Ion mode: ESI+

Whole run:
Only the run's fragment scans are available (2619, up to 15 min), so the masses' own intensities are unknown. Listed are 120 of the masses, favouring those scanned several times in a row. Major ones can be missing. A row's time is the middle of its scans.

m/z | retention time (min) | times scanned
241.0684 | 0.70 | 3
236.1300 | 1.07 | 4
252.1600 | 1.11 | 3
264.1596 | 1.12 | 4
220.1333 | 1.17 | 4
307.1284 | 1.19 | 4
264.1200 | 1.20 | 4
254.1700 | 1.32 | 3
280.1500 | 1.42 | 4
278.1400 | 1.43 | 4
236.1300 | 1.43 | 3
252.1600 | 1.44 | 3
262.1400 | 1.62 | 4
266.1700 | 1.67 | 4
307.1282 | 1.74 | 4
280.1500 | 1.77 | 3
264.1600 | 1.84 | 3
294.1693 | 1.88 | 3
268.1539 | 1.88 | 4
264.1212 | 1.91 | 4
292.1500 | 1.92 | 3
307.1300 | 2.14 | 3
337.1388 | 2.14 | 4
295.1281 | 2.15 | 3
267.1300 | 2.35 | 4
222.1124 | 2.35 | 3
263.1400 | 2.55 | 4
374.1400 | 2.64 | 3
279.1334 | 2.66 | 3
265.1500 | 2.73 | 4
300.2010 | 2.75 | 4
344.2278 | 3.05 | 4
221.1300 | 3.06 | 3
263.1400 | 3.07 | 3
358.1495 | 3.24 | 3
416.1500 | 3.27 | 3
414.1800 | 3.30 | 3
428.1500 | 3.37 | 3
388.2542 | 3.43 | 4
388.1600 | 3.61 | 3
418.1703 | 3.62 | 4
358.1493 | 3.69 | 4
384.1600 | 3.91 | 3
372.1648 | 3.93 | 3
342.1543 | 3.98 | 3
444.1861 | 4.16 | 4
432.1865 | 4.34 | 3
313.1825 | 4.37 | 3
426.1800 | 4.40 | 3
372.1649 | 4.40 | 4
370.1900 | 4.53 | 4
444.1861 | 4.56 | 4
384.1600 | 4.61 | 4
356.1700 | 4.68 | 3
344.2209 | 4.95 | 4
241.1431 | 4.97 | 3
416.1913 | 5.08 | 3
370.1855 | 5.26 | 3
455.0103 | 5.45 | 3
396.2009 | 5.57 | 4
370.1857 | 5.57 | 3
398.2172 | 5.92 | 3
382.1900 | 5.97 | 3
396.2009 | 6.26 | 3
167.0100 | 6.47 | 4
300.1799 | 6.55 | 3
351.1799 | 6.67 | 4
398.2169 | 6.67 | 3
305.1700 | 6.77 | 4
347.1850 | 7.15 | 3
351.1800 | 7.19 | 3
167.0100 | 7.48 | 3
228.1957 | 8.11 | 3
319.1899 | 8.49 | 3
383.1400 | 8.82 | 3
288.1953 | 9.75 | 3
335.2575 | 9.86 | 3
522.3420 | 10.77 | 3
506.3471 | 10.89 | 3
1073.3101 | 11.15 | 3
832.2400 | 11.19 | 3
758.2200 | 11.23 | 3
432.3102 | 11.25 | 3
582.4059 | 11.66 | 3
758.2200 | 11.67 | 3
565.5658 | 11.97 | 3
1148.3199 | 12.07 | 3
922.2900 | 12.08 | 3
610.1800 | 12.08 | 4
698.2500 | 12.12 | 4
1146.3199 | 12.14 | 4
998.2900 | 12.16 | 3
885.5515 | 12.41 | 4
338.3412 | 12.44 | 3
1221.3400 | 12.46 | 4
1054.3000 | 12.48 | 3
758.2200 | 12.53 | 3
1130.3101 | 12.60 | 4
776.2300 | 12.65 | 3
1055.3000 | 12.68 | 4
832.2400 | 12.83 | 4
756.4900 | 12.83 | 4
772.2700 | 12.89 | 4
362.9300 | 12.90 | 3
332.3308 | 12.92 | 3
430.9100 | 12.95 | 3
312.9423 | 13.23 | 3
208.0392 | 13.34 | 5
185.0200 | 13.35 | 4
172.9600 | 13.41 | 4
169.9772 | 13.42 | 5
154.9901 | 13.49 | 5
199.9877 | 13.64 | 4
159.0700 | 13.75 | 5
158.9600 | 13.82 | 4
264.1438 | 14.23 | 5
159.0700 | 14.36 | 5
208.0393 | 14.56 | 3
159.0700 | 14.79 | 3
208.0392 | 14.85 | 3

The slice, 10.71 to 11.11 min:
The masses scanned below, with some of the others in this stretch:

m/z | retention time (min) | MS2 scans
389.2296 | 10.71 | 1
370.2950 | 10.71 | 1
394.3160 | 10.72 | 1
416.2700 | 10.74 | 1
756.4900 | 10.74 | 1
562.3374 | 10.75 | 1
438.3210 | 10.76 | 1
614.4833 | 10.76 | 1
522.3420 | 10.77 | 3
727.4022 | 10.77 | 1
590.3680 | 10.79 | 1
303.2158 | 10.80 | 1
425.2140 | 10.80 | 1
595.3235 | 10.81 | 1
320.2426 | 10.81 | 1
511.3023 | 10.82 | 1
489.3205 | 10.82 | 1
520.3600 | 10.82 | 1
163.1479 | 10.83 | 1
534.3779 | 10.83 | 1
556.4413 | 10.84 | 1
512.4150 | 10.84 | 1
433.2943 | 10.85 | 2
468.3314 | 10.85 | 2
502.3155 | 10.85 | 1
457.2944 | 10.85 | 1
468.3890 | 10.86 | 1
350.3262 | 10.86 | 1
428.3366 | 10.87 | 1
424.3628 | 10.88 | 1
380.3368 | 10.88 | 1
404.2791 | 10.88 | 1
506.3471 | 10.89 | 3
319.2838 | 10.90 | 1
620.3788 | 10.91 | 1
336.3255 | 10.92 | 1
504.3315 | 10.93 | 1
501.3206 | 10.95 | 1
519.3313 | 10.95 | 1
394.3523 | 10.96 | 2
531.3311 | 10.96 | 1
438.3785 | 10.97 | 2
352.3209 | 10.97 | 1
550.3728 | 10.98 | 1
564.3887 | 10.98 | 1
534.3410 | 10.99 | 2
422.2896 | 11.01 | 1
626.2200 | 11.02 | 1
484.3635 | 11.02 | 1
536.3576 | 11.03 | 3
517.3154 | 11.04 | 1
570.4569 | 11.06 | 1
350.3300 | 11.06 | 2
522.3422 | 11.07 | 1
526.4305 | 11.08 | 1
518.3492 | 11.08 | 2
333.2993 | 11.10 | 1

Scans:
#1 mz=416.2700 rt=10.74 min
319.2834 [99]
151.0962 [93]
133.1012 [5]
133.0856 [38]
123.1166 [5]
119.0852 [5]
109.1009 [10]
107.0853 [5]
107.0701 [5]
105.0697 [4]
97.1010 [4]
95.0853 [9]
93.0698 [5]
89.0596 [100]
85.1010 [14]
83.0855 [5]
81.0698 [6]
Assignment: By mass alone: 151.0962 C6H15O4+, 133.1012 C10H13+, 133.0856 C6H13O3+, 109.1009 C8H13+, 107.0853 C8H11+, 95.0853 C7H11+, 93.0698 C7H9+, 89.0596 C4H9O2+, 85.1010 C6H13+, 81.0698 C6H9+.

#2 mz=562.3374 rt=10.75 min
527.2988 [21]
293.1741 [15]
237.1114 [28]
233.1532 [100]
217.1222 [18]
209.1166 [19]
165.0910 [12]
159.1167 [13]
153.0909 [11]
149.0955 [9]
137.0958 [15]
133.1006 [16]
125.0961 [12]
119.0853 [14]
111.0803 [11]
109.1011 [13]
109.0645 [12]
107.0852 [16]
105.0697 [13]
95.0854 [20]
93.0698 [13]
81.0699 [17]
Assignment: Ion C31H48NO8+, likely [M+NH4]+ of C31H44O8; structure open.
Peak assignments:
  527.2988 C31H43O7+ (loss of H2O + NH3)
  293.1741 C17H25O4+
  237.1114 C13H17O4+
  233.1532 C15H21O2+
  217.1222 C14H17O2+
  209.1166 C12H17O3+
  165.0910 C10H13O2+
  159.1167 C12H15+
  153.0909 C9H13O2+
  149.0955 C10H13O+
  137.0958 C9H13O+
  133.1006 C10H13+
  125.0961 C8H13O+
  119.0853 C9H11+
  111.0803 C7H11O+
  109.1011 C8H13+
  109.0645 C7H9O+
  107.0852 C8H11+
  105.0697 C8H9+
  95.0854 C7H11+
  93.0698 C7H9+
  81.0699 C6H9+

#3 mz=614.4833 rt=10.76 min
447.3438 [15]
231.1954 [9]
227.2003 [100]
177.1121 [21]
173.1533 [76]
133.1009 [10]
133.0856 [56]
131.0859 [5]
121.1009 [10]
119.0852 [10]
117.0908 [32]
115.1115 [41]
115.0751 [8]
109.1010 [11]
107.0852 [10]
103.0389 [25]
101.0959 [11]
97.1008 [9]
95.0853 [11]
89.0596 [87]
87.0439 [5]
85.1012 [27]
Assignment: Ion C31H68NO10+, likely [M+NH4]+ of C31H64O10; structure open.
Structure candidates for C31H64O10 [M+NH4]+, most likely first:
  CCCCCCCCCCCCCOCCOCCOCCOCCOCCOCCOCCOCCOCCO (18%)
  CCCCCCCOCCOCCOCCOCCOCCOCCOCCOCCOCCOCCCCCC (4%)
  none of these (78%)
Peak assignments:
  231.1954 C13H27O3+
  227.2003 C14H27O2+
  177.1121 C8H17O4+
  173.1533 C10H21O2+
  133.1009 C10H13+
  133.0856 C6H13O3+
  131.0859 C10H11+
  121.1009 C9H13+
  119.0852 C9H11+
  117.0908 C6H13O2+
  115.1115 C7H15O+
  115.0751 C6H11O2+
  109.1010 C8H13+
  107.0852 C8H11+
  103.0389 C4H7O3+
  101.0959 C6H13O+
  97.1008 C7H13+
  95.0853 C7H11+
  89.0596 C4H9O2+
  87.0439 C4H7O2+
  85.1012 C6H13+

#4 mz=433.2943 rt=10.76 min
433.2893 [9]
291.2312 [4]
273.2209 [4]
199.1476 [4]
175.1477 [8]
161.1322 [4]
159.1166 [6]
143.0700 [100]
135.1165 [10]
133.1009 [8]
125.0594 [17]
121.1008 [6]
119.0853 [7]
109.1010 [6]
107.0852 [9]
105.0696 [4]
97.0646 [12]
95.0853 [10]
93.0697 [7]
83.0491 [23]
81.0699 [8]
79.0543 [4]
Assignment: Composition C26H41O5+; not identified further.
Peak assignments:
  433.2893 C26H41O5+ precursor
  291.2312 C19H31O2+
  273.2209 C19H29O+
  199.1476 C15H19+
  175.1477 C13H19+
  161.1322 C12H17+
  159.1166 C12H15+
  143.0700 C7H11O3+
  135.1165 C10H15+
  133.1009 C10H13+
  125.0594 C7H9O2+
  121.1008 C9H13+
  119.0853 C9H11+
  109.1010 C8H13+
  107.0852 C8H11+
  105.0696 C8H9+
  97.0646 C6H9O+
  95.0853 C7H11+
  93.0697 C7H9+
  83.0491 C5H7O+
  81.0699 C6H9+
  79.0543 C6H7+

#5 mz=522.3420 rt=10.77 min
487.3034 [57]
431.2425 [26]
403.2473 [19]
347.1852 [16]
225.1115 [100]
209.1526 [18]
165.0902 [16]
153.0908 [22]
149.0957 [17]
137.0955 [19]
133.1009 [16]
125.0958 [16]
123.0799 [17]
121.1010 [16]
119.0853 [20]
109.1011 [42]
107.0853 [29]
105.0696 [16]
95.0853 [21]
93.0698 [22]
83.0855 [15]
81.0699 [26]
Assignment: Ion C29H48NO7+, likely [M+NH4]+ of C29H44O7; structure open.
Peak assignments:
  487.3034 C29H43O6+ (loss of H2O + NH3)
  403.2473 C24H35O5+
  347.1852 C20H27O5+
  225.1115 C12H17O4+
  209.1526 C13H21O2+
  165.0902 C10H13O2+
  153.0908 C9H13O2+
  149.0957 C10H13O+
  137.0955 C9H13O+
  133.1009 C10H13+
  125.0958 C8H13O+
  123.0799 C8H11O+
  121.1010 C9H13+
  119.0853 C9H11+
  109.1011 C8H13+
  107.0853 C8H11+
  105.0696 C8H9+
  95.0853 C7H11+
  93.0698 C7H9+
  83.0855 C6H11+
  81.0699 C6H9+

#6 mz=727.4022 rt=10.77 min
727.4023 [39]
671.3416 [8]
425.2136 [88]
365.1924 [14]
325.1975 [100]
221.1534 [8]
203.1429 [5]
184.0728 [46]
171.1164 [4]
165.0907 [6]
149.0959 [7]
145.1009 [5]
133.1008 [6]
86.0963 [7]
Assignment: By mass alone: 149.0959 C10H13O+, 133.1008 C10H13+, 86.0963 C5H12N+. Formula candidates: C39H60NaO11+ 0.13.

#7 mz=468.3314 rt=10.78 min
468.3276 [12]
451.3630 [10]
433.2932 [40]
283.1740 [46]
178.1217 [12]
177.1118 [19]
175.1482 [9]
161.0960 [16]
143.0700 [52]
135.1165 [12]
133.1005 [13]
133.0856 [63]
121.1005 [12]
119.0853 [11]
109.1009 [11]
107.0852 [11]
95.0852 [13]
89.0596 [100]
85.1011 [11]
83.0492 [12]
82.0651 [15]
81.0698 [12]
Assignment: Ion C26H46NO6+, likely [M+NH4]+ of C26H42O6; structure open.
Peak assignments:
  468.3276 C26H46NO6+ precursor
  433.2932 C26H41O5+ (loss of H2O + NH3)
  178.1217 C11H16NO+
  175.1482 C13H19+
  161.0960 C11H13O+
  143.0700 C7H11O3+
  135.1165 C10H15+
  133.1005 C10H13+
  121.1005 C9H13+
  119.0853 C9H11+
  109.1009 C8H13+
  107.0852 C8H11+
  95.0852 C7H11+
  85.1011 C6H13+
  83.0492 C5H7O+
  81.0698 C6H9+

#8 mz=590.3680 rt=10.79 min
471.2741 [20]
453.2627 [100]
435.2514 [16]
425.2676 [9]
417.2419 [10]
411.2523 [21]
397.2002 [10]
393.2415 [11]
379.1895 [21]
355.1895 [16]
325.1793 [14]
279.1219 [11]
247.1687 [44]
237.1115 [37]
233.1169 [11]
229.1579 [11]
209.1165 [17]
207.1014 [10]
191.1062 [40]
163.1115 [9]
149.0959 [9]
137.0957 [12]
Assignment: By mass alone: 163.1115 C11H15O+, 149.0959 C10H13O+, 137.0957 C9H13O+.

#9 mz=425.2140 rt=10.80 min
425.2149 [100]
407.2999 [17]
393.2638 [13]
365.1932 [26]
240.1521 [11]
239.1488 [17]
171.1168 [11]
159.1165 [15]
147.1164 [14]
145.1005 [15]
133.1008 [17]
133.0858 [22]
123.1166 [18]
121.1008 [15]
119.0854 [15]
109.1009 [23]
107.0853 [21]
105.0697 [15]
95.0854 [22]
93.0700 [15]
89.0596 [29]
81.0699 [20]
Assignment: Best ion formula, uncertain: C20H34NaO8+. A better scan would help confirm this.
Peak assignments:
  425.2149 C20H34NaO8+ precursor
  365.1932 C18H30NaO6+ (loss of C2H4O2)
  239.1488 C10H23O6+
  171.1168 C13H15+
  159.1165 C12H15+
  147.1164 C11H15+
  145.1005 C11H13+
  133.1008 C10H13+
  133.0858 C6H13O3+
  123.1166 C9H15+
  121.1008 C9H13+
  119.0854 C9H11+
  109.1009 C8H13+
  107.0853 C8H11+
  105.0697 C8H9+
  95.0854 C7H11+
  93.0700 C7H9+
  89.0596 C4H9O2+
  81.0699 C6H9+

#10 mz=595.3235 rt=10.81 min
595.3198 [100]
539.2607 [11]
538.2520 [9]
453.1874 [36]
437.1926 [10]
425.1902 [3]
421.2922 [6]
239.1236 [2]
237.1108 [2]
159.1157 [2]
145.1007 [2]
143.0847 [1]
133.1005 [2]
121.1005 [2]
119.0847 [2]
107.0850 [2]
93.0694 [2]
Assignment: Mass differences fit C4H8 to 539.2607. By mass alone: 133.1005 C10H13+, 121.1005 C9H13+, 107.0850 C8H11+, 93.0694 C7H9+.

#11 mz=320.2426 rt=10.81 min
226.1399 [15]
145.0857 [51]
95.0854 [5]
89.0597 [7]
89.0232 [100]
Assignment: Best ion formula, uncertain: C16H34NO5+.
Peak assignments:
  145.0857 C7H13O3+
  95.0854 C7H11+
  89.0597 C4H9O2+
  89.0232 C3H5O3+

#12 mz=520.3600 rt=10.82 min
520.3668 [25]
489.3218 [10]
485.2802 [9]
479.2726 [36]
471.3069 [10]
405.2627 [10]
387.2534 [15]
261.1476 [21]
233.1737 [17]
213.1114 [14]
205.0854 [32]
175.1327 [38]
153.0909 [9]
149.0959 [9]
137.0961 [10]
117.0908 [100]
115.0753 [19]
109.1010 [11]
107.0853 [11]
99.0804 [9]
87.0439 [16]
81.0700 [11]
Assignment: By mass alone: 153.0909 C9H13O2+, 149.0959 C10H13O+, 137.0961 C9H13O+, 117.0908 C6H13O2+, 115.0753 C6H11O2+, 109.1010 C8H13+, 107.0853 C8H11+, 99.0804 C6H11O+, 87.0439 C4H7O2+, 81.0700 C6H9+.

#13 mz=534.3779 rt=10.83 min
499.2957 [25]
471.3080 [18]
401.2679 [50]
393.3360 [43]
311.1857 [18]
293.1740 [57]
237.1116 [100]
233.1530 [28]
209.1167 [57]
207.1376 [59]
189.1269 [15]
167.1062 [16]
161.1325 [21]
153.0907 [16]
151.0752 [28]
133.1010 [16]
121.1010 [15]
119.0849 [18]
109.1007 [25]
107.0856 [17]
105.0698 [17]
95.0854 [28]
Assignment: Best ion formula, uncertain: C31H52NO6+. The call may need more than this one scan.
Peak assignments:
  471.3080 C29H43O5+
  401.2679 C25H37O4+
  393.3360 C25H45O3+
  311.1857 C17H27O5+
  293.1740 C17H25O4+
  237.1116 C13H17O4+
  233.1530 C15H21O2+
  209.1167 C12H17O3+
  207.1376 C13H19O2+
  189.1269 C13H17O+
  167.1062 C10H15O2+
  161.1325 C12H17+
  153.0907 C9H13O2+
  151.0752 C9H11O2+
  133.1010 C10H13+
  121.1010 C9H13+
  119.0849 C9H11+
  109.1007 C8H13+
  107.0856 C8H11+
  105.0698 C8H9+
  95.0854 C7H11+

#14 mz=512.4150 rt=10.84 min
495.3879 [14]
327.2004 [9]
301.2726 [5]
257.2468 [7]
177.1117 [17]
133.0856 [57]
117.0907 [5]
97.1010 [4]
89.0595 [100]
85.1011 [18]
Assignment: [M+NH4]+ of C26H54O8; probably Dodecylheptaglycol, CCCCCCCCCCCCOCCOCCOCCOCCOCCOCCOCCO or a near isomer.
Peak assignments:
  495.3879 C26H55O8+ (loss of NH3)
  327.2004 C14H31O8+
  257.2468 C16H33O2+
  177.1117 C8H17O4+
  133.0856 C6H13O3+
  117.0907 C6H13O2+
  97.1010 C7H13+
  89.0595 C4H9O2+
  85.1011 C6H13+

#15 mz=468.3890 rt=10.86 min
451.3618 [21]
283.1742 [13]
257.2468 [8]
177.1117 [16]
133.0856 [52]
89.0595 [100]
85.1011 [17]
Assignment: Ion C24H54NO7+, likely [M+NH4]+ of C24H50O7; structure open. Class: Organooxygen compounds.
Structure candidates for C24H50O7 [M+NH4]+, most likely first:
  Hexaethylene glycol monododecyl ether, CCCCCCCCCCCCOCCOCCOCCOCCOCCOCCO (38%)
  CCCCCCCCCCC(C)OCCOCCOCCOCCOCCOCCO (in silico) (5%)
  none of these (57%)
Peak assignments:
  451.3618 C24H51O7+ (loss of NH3)
  283.1742 C12H27O7+
  257.2468 C16H33O2+
  85.1011 C6H13+

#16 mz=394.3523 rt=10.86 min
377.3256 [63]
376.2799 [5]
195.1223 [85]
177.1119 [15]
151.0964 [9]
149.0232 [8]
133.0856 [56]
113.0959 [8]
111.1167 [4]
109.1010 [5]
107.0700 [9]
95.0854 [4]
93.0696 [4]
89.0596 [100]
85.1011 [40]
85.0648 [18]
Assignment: Ion C21H48NO5+, likely [M+NH4]+ of C21H44O5; structure open. Class: Organooxygen compounds.
Structure candidates for C21H44O5 [M+NH4]+, most likely first:
  2-[2-[2-(2-tridecoxyethoxy)ethoxy]ethoxy]ethanol, CCCCCCCCCCCCCOCCOCCOCCOCCO (39%)
  2-[2-[2-[2-(11-methyldodecoxy)ethoxy]ethoxy]ethoxy]ethanol, CC(C)CCCCCCCCCCOCCOCCOCCOCCO (11%)
  CCCCCCCCCC(C)CCOCCOCCOCCOCCO (in silico) (3%)
  none of these (47%)
Peak assignments:
  377.3256 C21H45O5+ (loss of NH3)
  195.1223 C8H19O5+
  151.0964 C6H15O4+
  113.0959 C7H13O+
  111.1167 C8H15+
  109.1010 C8H13+
  107.0700 C4H11O3+
  95.0854 C7H11+
  93.0696 C7H9+
  85.1011 C6H13+
  85.0648 C5H9O+

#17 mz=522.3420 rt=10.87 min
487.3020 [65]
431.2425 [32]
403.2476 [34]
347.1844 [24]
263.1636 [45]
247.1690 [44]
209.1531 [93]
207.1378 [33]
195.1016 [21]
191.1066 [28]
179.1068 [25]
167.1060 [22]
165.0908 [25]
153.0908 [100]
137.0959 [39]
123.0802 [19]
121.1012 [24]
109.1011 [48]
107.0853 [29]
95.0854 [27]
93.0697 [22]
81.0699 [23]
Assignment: Ion C29H48NO7+, likely [M+NH4]+ of C29H44O7; structure open.
Peak assignments:
  403.2476 C24H35O5+
  347.1844 C20H27O5+
  263.1636 C16H23O3+
  247.1690 C16H23O2+
  209.1531 C13H21O2+
  207.1378 C13H19O2+
  195.1016 C11H15O3+
  191.1066 C12H15O2+
  179.1068 C11H15O2+
  167.1060 C10H15O2+
  165.0908 C10H13O2+
  153.0908 C9H13O2+
  137.0959 C9H13O+
  123.0802 C8H11O+
  121.1012 C9H13+
  109.1011 C8H13+
  107.0853 C8H11+
  95.0854 C7H11+
  93.0697 C7H9+
  81.0699 C6H9+

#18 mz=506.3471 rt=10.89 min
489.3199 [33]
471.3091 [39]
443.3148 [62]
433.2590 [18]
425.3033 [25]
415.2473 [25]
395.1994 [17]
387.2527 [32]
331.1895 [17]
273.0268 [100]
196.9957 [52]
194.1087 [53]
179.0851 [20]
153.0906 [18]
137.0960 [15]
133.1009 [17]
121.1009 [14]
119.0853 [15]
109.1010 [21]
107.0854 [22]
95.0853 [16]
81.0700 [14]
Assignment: Best ion formula, uncertain: C29H48NO6+.
Peak assignments:
  489.3199 C29H45O6+ (loss of NH3)
  471.3091 C29H43O5+ (loss of H2O + NH3)
  443.3148 C28H43O4+ (loss of CH5NO2)
  433.2590 C25H37O6+ (loss of C4H11N)
  425.3033 C28H41O3+
  387.2527 C24H35O4+
  331.1895 C20H27O4+
  194.1087 C15H14+•
  179.0851 C14H11+
  153.0906 C9H13O2+
  137.0960 C9H13O+
  133.1009 C10H13+
  121.1009 C9H13+
  119.0853 C9H11+
  109.1010 C8H13+
  107.0854 C8H11+
  95.0853 C7H11+
  81.0700 C6H9+

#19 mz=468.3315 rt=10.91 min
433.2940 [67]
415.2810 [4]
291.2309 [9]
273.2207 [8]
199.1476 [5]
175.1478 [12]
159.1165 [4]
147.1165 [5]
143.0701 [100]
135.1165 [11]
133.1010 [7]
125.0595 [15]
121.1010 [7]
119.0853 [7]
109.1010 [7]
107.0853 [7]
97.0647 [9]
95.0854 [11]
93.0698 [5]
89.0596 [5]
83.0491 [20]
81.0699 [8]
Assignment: Composition C26H46NO6+; not identified further.
Peak assignments:
  433.2940 C26H41O5+ (loss of H2O + NH3)
  291.2309 C19H31O2+
  273.2207 C19H29O+
  199.1476 C15H19+
  175.1478 C13H19+
  159.1165 C12H15+
  147.1165 C11H15+
  143.0701 C7H11O3+
  135.1165 C10H15+
  133.1010 C10H13+
  125.0595 C7H9O2+
  121.1010 C9H13+
  119.0853 C9H11+
  109.1010 C8H13+
  107.0853 C8H11+
  97.0647 C6H9O+
  95.0854 C7H11+
  93.0698 C7H9+
  83.0491 C5H7O+
  81.0699 C6H9+

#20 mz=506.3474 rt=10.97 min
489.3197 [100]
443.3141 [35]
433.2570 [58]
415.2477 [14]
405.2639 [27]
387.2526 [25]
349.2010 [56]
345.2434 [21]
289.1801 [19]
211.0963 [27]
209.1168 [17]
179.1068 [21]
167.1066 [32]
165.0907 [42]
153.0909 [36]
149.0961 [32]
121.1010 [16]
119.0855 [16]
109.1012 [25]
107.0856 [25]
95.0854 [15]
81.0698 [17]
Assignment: Ion C29H48NO6+, likely [M+NH4]+ of C29H44O6; structure open.
Peak assignments:
  489.3197 C29H45O6+ (loss of NH3)
  443.3141 C28H43O4+ (loss of CH5NO2)
  433.2570 C25H37O6+ (loss of C4H11N)
  405.2639 C24H37O5+
  387.2526 C24H35O4+
  349.2010 C20H29O5+
  289.1801 C18H25O3+
  211.0963 C11H15O4+
  209.1168 C12H17O3+
  179.1068 C11H15O2+
  167.1066 C10H15O2+
  165.0907 C10H13O2+
  153.0909 C9H13O2+
  149.0961 C10H13O+
  121.1010 C9H13+
  119.0855 C9H11+
  109.1012 C8H13+
  107.0856 C8H11+
  95.0854 C7H11+
  81.0698 C6H9+

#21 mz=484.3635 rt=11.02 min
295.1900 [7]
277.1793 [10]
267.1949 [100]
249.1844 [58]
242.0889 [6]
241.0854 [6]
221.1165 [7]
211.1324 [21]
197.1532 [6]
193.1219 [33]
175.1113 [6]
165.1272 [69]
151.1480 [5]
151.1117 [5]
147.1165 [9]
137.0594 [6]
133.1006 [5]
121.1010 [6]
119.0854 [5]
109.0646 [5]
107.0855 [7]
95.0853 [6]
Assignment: Ion C27H50NO6+, likely [M+NH4]+ of C27H46O6; structure open.
Peak assignments:
  295.1900 C17H27O4+
  267.1949 C16H27O3+
  249.1844 C16H25O2+
  221.1165 C13H17O3+
  211.1324 C12H19O3+
  197.1532 C12H21O2+
  193.1219 C12H17O2+
  175.1113 C12H15O+
  165.1272 C11H17O+
  151.1480 C11H19+
  151.1117 C10H15O+
  147.1165 C11H15+
  137.0594 C8H9O2+
  133.1006 C10H13+
  121.1010 C9H13+
  119.0854 C9H11+
  109.0646 C7H9O+
  107.0855 C8H11+
  95.0853 C7H11+

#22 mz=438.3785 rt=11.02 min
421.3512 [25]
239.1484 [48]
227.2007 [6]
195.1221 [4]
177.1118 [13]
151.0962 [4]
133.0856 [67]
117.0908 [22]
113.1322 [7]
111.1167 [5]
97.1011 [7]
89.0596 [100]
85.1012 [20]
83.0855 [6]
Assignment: Ion C23H52NO6+, likely [M+NH4]+ of C23H48O6; structure open.
Peak assignments:
  421.3512 C23H49O6+ (loss of NH3)
  239.1484 C10H23O6+
  227.2007 C14H27O2+
  195.1221 C8H19O5+
  151.0962 C6H15O4+
  117.0908 C6H13O2+
  113.1322 C8H17+
  111.1167 C8H15+
  97.1011 C7H13+
  85.1012 C6H13+
  83.0855 C6H11+

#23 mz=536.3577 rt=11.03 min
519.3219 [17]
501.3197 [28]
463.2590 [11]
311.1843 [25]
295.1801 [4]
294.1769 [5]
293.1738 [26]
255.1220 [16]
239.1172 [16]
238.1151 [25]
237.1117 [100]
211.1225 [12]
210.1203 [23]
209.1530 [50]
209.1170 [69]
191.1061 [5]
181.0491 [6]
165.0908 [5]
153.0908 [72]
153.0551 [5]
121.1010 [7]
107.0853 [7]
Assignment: Ion C30H50NO7+, likely [M+NH4]+ of C30H46O7; structure open.
Peak assignments:
  501.3197 C30H45O6+ (loss of H2O + NH3)
  311.1843 C17H27O5+
  293.1738 C17H25O4+
  255.1220 C13H19O5+
  237.1117 C13H17O4+
  209.1530 C13H21O2+
  209.1170 C12H17O3+
  191.1061 C12H15O2+
  181.0491 C9H9O4+
  165.0908 C10H13O2+
  153.0908 C9H13O2+
  153.0551 C8H9O3+
  121.1010 C9H13+
  107.0853 C8H11+

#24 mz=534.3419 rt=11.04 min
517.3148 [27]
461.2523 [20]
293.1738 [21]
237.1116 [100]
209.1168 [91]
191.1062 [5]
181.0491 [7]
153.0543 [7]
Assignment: Ion C30H48NO7+, likely [M+NH4]+ of C30H44O7; structure open.
Peak assignments:
  517.3148 C30H45O7+ (loss of NH3)
  461.2523 C26H37O7+ (loss of C4H11N)
  293.1738 C17H25O4+
  237.1116 C13H17O4+
  209.1168 C12H17O3+
  191.1062 C12H15O2+
  181.0491 C9H9O4+
  153.0543 C8H9O3+

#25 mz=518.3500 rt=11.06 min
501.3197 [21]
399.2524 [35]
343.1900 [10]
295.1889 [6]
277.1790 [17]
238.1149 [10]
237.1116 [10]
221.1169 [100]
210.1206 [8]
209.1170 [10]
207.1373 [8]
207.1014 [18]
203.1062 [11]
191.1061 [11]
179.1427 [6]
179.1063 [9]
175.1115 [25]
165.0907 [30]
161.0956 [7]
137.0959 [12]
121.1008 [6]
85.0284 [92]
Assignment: Ion C30H48NO6+, likely [M+NH4]+ of C30H44O6; structure open.
Peak assignments:
  501.3197 C30H45O6+ (loss of NH3)
  399.2524 C25H35O4+
  343.1900 C21H27O4+
  295.1889 C17H27O4+
  277.1790 C17H25O3+
  237.1116 C13H17O4+
  221.1169 C13H17O3+
  209.1170 C12H17O3+
  207.1373 C13H19O2+
  207.1014 C12H15O3+
  203.1062 C13H15O2+
  191.1061 C12H15O2+
  179.1427 C12H19O+
  179.1063 C11H15O2+
  175.1115 C12H15O+
  165.0907 C10H13O2+
  161.0956 C11H13O+
  137.0959 C9H13O+
  121.1008 C9H13+
  85.0284 C4H5O2+

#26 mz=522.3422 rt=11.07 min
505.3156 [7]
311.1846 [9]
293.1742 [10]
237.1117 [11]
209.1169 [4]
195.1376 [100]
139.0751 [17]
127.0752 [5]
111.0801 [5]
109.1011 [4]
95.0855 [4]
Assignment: Composition C29H48NO7+; not identified further.
Peak assignments:
  505.3156 C29H45O7+ (loss of NH3)
  311.1846 C17H27O5+
  293.1742 C17H25O4+
  237.1117 C13H17O4+
  209.1169 C12H17O3+
  195.1376 C12H19O2+
  139.0751 C8H11O2+
  127.0752 C7H11O2+
  111.0801 C7H11O+
  109.1011 C8H13+
  95.0855 C7H11+

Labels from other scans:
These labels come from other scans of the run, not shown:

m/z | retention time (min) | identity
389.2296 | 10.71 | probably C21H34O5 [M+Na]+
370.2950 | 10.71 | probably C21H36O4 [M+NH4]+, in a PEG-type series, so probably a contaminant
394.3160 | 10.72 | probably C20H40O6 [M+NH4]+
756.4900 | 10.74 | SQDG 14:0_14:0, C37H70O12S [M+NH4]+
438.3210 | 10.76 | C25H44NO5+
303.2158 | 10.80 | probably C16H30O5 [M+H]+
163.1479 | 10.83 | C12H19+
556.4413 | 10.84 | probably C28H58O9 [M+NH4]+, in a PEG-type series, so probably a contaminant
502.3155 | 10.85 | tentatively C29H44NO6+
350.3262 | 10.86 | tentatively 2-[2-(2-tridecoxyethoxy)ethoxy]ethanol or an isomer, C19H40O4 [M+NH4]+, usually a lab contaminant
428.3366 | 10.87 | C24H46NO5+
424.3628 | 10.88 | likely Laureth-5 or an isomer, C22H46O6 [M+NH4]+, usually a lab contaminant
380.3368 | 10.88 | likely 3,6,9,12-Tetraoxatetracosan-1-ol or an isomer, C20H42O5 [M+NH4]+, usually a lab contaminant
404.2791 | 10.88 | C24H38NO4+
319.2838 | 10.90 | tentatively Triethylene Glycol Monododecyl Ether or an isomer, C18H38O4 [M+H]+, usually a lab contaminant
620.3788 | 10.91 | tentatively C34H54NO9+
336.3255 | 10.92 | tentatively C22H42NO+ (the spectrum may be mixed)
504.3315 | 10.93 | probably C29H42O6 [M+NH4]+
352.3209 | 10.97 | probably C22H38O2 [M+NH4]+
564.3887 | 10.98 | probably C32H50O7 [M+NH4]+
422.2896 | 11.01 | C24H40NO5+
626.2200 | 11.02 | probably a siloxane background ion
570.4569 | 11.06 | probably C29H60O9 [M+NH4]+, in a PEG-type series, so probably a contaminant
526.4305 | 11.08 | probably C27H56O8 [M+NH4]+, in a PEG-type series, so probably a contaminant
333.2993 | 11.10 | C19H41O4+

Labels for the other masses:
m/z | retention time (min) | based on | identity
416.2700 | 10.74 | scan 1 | not assigned
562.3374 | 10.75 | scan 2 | probably C31H44O8 [M+NH4]+
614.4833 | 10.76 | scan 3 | probably C31H64O10 [M+NH4]+, in a PEG-type series, so probably a contaminant
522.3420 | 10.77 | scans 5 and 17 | probably C29H44O7 [M+NH4]+
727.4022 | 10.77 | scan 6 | not assigned
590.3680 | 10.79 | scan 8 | not assigned
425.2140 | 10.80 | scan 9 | tentatively C20H34NaO8+
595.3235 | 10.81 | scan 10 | not assigned
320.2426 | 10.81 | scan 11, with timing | probably [M+NH4]+ of the molecule that gives 303.2158 (C16H30O5)
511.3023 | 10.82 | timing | probably [M+Na]+ of the molecule that gives 506.3471 (C29H44O6)
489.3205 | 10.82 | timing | probably [M+H]+ of the molecule that gives 506.3471 (C29H44O6)
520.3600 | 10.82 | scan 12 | not assigned
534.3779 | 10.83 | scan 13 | tentatively C31H52NO6+
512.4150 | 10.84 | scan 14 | likely Dodecylheptaglycol or an isomer, C26H54O8 [M+NH4]+, usually a lab contaminant
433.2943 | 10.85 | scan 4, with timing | probably [M+H-H2O]+ of the molecule that gives 468.3314 (C26H42O6)
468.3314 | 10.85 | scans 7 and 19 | probably C26H42O6 [M+NH4]+
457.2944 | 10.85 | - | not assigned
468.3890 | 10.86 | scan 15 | probably C24H50O7 [M+NH4]+, in a PEG-type series, so probably a contaminant
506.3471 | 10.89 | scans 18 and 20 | probably C29H44O6 [M+NH4]+
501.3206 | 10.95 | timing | probably [M+H-H2O]+ of the molecule that gives 536.3576 (C30H46O7)
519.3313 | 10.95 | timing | probably [M+H]+ of the molecule that gives 536.3576 (C30H46O7)
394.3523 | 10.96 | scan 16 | probably C21H44O5 [M+NH4]+, in a PEG-type series, so probably a contaminant
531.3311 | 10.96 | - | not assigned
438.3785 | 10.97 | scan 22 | probably C23H48O6 [M+NH4]+, in a PEG-type series, so probably a contaminant
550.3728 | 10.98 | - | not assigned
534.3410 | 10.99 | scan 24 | probably C30H44O7 [M+NH4]+
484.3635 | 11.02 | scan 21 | probably C27H46O6 [M+NH4]+
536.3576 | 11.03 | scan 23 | probably C30H46O7 [M+NH4]+
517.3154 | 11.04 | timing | probably [M+H]+ of the molecule that gives 534.3410 (C30H44O7)
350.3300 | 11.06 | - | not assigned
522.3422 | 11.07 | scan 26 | C29H48NO7+
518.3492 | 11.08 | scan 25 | probably C30H44O6 [M+NH4]+

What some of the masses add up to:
- At 10.80 min, 2 masses probably come from one molecule, C16H30O5: 303.2158 [M+H]+ and 320.2426 [M+NH4]+.
- At 10.85 min, 2 masses probably come from one molecule, C26H42O6: 468.3314 [M+NH4]+ and 433.2943 [M+H-H2O]+.
- At 10.89 min, 3 masses probably come from one molecule, C29H44O6: 506.3471 [M+NH4]+, 489.3205 [M+H]+ and 511.3023 [M+Na]+.
- At 10.99 min, 2 masses probably come from one molecule, C30H44O7: 534.3410 [M+NH4]+ and 517.3154 [M+H]+.
- At 11.03 min, 3 masses probably come from one molecule, C30H46O7: 536.3576 [M+NH4]+, 519.3313 [M+H]+ and 501.3206 [M+H-H2O]+.